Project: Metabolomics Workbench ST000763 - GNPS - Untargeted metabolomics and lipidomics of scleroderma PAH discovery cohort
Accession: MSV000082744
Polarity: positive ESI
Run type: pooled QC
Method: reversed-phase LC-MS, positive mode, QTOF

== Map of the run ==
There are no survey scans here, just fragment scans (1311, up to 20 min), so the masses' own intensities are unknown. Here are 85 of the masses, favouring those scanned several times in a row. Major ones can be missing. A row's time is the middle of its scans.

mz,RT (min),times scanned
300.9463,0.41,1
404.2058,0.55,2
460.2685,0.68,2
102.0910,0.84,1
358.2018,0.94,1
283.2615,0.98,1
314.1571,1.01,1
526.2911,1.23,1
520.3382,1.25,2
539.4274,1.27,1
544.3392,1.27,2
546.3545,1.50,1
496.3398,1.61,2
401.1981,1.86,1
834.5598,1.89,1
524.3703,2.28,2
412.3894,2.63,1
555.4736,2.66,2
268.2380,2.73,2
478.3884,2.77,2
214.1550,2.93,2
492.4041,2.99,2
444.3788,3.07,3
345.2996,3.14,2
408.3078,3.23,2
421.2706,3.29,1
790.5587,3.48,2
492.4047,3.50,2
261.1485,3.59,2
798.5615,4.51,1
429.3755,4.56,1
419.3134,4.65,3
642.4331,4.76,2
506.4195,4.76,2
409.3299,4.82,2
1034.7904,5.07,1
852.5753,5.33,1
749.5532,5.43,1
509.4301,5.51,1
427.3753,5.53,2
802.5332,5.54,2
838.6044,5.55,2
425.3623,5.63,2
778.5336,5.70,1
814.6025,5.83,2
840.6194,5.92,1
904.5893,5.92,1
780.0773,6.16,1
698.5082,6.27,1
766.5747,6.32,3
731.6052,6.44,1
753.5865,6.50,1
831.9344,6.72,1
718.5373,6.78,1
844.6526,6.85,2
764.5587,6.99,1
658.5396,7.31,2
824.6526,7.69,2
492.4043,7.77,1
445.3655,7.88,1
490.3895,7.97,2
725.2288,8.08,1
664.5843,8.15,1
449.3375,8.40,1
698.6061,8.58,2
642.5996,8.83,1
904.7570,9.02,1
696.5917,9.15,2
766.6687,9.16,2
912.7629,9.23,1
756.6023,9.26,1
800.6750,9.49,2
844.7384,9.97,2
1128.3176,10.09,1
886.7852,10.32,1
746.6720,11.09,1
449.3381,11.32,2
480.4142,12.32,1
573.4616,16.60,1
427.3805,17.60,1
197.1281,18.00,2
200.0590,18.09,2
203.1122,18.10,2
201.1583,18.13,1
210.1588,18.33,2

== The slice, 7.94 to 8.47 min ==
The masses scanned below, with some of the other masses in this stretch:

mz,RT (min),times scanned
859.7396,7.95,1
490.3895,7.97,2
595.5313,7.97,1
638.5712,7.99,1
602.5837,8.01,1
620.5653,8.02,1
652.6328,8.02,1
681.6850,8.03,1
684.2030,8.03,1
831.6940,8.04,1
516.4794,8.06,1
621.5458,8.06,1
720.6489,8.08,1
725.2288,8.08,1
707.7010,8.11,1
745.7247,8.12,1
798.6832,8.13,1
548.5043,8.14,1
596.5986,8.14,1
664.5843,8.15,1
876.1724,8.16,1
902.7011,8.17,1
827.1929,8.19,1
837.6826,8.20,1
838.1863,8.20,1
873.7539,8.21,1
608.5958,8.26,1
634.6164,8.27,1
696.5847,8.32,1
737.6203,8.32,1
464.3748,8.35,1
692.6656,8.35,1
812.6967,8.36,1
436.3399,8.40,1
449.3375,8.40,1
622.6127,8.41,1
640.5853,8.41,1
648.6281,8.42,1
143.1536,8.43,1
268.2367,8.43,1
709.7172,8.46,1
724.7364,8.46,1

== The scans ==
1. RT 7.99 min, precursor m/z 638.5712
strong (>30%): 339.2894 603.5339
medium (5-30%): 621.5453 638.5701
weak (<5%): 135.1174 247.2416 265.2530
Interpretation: Level 3: DG 18:1_18:1 | C39H72O5 | [M+NH4]+.
Peak assignments: 638.5701 C39H76NO5+ precursor | 621.5453 C39H73O5+ (NH3 lost) | 603.5339 C39H71O4+ (H2O + NH3 lost) | 339.2894 C21H39O3+

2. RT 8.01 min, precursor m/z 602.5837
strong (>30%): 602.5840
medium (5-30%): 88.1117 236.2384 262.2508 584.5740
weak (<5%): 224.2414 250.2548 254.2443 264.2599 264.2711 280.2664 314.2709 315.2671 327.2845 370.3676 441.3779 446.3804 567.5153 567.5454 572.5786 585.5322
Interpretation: Tentatively the lipid Cer 40:2;O2 (C40H77NO3, [M+H-H2O]+). A better scan would help confirm this. (p = 0.55).
Peak assignments: 602.5840 C40H76NO2+ precursor | 584.5740 C40H74NO+ (H2O lost) | 572.5786 C39H74NO+ (CH2O lost) | 250.2548 C17H32N+ | 236.2384 C16H30N+ | 88.1117 C5H14N+

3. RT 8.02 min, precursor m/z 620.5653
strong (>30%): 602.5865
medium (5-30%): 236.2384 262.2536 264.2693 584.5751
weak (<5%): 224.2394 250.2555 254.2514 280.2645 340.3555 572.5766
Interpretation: Composition C39H74NO4+; not identified further. Some main peaks are unassigned, so the spectrum may be mixed.

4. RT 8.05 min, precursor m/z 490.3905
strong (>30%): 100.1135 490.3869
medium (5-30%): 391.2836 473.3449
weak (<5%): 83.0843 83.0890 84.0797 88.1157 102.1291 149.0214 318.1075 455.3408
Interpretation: Tentative composition C30H52NO4+. A better scan would help confirm this.

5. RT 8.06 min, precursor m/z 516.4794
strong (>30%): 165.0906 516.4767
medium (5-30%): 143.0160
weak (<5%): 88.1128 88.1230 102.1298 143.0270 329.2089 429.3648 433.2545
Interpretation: Tentative composition C34H62NO2+. A better scan would help confirm this. (p = 0.87).
Peak assignments: 516.4767 C34H62NO2+ precursor | 165.0906 C10H13O2+ | 88.1128 C5H14N+

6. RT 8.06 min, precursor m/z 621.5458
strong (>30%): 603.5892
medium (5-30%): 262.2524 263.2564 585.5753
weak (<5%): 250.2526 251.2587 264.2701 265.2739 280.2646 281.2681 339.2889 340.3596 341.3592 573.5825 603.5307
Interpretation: Comes out with scan 1, and together they fit one molecule, C39H72O5, as [M+NH4]+ there and [M+H]+ here. So this ion is probably C39H73O5+.

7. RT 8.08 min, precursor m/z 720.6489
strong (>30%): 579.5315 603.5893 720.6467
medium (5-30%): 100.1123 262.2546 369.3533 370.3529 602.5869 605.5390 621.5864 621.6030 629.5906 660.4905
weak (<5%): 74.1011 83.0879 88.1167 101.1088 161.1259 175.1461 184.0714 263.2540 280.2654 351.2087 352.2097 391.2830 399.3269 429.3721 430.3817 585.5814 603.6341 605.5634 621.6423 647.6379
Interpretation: Tentative composition C45H86NO5+. (p = 0.78).
Possible structures for C45H85NO5 [M+H]+ (probability): CCCCCCCCC=CCCCCCCCC(=O)OCC(COCCN(CC)CC)OC(=O)CCCCCCCC=CCCCCCCCC, p=25% | not listed, p=75%
Peak assignments: 720.6467 C45H86NO5+ precursor | 647.6379 C43H83O3+ (C2H3NO2 lost) | 629.5906 C42H77O3+ (C3H9NO2 lost) | 605.5634 C43H73O+ | 603.5893 C44H75+ | 602.5869 C40H76NO2+ (C5H10O3 lost) | 585.5814 C37H77O4+ (C8H9NO lost) | 369.3533 C27H45+ | 280.2654 C18H34NO+ | 262.2546 C18H32N+ | 100.1123 C6H14N+

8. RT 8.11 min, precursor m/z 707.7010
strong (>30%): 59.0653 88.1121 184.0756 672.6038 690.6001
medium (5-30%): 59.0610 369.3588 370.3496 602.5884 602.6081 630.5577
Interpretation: By mass alone: 88.1121 C5H14N+, 59.0610 C2H7N2+.

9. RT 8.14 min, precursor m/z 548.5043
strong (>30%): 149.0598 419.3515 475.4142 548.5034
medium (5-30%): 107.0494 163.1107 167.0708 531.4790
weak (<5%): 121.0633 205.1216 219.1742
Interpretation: [M+NH4]+ of C35H62O3; probably Irganox 1076, CCCCCCCCCCCCCCCCCCOC(=O)CCc1cc(C(C)(C)C)c(O)c(C(C)(C)C)c1 or a near isomer. (p = 0.87). Class: Fatty Acyls.
Possible structures for C35H62O3 [M+NH4]+ (probability): Irganox 1076, CCCCCCCCCCCCCCCCCCOC(=O)CCc1cc(C(C)(C)C)c(O)c(C(C)(C)C)c1, p=39% | octadecyl 3-(2,3-ditert-butyl-4-hydroxyphenyl)propanoate, CCCCCCCCCCCCCCCCCCOC(=O)CCc1ccc(O)c(C(C)(C)C)c1C(C)(C)C, p=3% | not listed, p=58%
Peak assignments: 548.5034 C35H66NO3+ precursor | 531.4790 C35H63O3+ (NH3 lost) | 475.4142 C31H55O3+ (C4H11N lost) | 419.3515 C27H47O3+ (C8H19N lost) | 167.0708 C9H11O3+ | 149.0598 C9H9O2+ | 107.0494 C7H7O+

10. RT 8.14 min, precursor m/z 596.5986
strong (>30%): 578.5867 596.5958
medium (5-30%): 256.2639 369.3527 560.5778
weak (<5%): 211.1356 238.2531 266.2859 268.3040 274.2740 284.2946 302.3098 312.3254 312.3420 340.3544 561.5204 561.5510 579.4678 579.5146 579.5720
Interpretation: Probably Cer 38:0;O2, C38H77NO3, as [M+H]+. (p = 0.72).
Peak assignments: 596.5958 C38H78NO3+ precursor | 578.5867 C38H76NO2+ (H2O lost) | 560.5778 C38H74NO+ (2 H2O lost) | 284.2946 C18H38NO+ | 256.2639 C16H34NO+

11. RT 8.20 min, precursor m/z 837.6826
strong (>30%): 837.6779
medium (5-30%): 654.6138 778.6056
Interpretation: Probably SM 42:1;O2, C47H95N2O6P, as [M+Na]+. (p = 0.86).
Peak assignments: 837.6779 C47H95N2NaO6P+ precursor | 778.6056 C44H86NNaO6P+ (C3H9N lost)

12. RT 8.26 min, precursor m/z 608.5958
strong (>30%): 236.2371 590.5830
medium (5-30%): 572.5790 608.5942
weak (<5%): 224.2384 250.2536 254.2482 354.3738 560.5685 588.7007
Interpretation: Composition C39H78NO3+; not identified further.

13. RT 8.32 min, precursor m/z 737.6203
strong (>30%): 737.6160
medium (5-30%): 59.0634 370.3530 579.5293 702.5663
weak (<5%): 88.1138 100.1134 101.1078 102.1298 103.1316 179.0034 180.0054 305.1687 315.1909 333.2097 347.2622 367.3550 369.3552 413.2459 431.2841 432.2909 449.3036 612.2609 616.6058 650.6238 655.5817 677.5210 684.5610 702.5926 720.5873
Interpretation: By mass alone: 101.1078 C5H13N2+, 100.1134 C6H14N+.

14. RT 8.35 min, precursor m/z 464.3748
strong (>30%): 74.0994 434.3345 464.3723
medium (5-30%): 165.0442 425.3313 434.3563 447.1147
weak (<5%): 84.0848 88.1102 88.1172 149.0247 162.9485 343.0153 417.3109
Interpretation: Tentative composition C28H50NO4+. A better scan would help confirm this.

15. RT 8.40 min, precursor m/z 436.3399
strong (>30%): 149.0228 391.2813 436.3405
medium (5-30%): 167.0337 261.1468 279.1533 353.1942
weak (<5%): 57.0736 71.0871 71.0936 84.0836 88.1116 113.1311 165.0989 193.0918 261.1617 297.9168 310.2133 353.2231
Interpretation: Composition C26H46NO4+; not identified further. A better scan would help confirm this.

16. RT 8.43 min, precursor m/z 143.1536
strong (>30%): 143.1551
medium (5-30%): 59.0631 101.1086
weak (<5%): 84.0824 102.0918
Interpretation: C8H19N2+; most likely C8H18N2 as [M+H]+. No structure assigned.

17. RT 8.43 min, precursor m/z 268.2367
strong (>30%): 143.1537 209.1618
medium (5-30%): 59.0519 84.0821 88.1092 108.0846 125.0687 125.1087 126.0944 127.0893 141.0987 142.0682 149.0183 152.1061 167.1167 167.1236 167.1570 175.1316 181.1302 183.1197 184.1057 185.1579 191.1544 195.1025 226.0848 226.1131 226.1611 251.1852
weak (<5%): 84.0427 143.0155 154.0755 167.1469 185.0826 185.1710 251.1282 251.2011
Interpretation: By mass alone: 143.1537 C8H19N2+.

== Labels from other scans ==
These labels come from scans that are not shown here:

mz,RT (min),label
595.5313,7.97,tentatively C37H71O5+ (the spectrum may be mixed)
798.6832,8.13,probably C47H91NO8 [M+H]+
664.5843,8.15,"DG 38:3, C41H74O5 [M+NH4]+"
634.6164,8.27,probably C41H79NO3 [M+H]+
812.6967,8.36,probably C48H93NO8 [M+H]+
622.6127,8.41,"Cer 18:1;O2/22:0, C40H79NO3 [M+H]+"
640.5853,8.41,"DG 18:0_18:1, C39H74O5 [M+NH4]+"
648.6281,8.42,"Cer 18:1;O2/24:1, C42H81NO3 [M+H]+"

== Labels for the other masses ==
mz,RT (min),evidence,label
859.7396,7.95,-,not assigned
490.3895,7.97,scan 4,tentatively C30H52NO4+
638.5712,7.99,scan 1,"DG 18:1_18:1, C39H72O5 [M+NH4]+"
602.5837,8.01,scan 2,"tentatively Cer 40:2;O2, C40H77NO3 [M+H-H2O]+"
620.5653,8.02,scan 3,probably C39H74NO4+ (the spectrum may be mixed)
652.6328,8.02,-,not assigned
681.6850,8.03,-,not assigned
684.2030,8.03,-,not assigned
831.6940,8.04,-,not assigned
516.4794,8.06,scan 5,tentatively C34H62NO2+
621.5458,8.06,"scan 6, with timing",probably [M+H]+ of the molecule that gives 638.5712 (DG 18:1_18:1)
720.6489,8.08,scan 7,tentatively C45H86NO5+
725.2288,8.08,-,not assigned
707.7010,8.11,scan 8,not assigned
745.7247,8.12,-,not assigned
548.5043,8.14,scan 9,"likely Irganox 1076 or an isomer, C35H62O3 [M+NH4]+, usually a lab contaminant"
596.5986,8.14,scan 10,"likely Cer 38:0;O2, C38H77NO3 [M+H]+"
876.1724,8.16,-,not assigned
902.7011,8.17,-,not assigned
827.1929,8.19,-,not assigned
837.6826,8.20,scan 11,"likely SM 42:1;O2, C47H95N2O6P [M+Na]+"
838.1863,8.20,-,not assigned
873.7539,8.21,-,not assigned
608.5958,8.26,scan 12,probably C39H78NO3+
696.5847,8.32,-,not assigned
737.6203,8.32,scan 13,not assigned
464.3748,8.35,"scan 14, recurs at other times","tentatively C28H50NO4+ (perhaps background, or a peak's tail)"
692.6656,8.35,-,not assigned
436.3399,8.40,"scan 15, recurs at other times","probably C26H46NO4+ (perhaps background, or a peak's tail)"
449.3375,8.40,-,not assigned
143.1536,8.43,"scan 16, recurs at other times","probably C8H18N2 [M+H]+ (perhaps background, or a peak's tail)"
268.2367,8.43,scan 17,not assigned
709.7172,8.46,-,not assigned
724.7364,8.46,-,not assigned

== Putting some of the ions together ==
- At 7.99 min, 2 masses probably come from one molecule, DG 18:1_18:1 (C39H72O5): 638.5712 [M+NH4]+ and 621.5458 [M+H]+.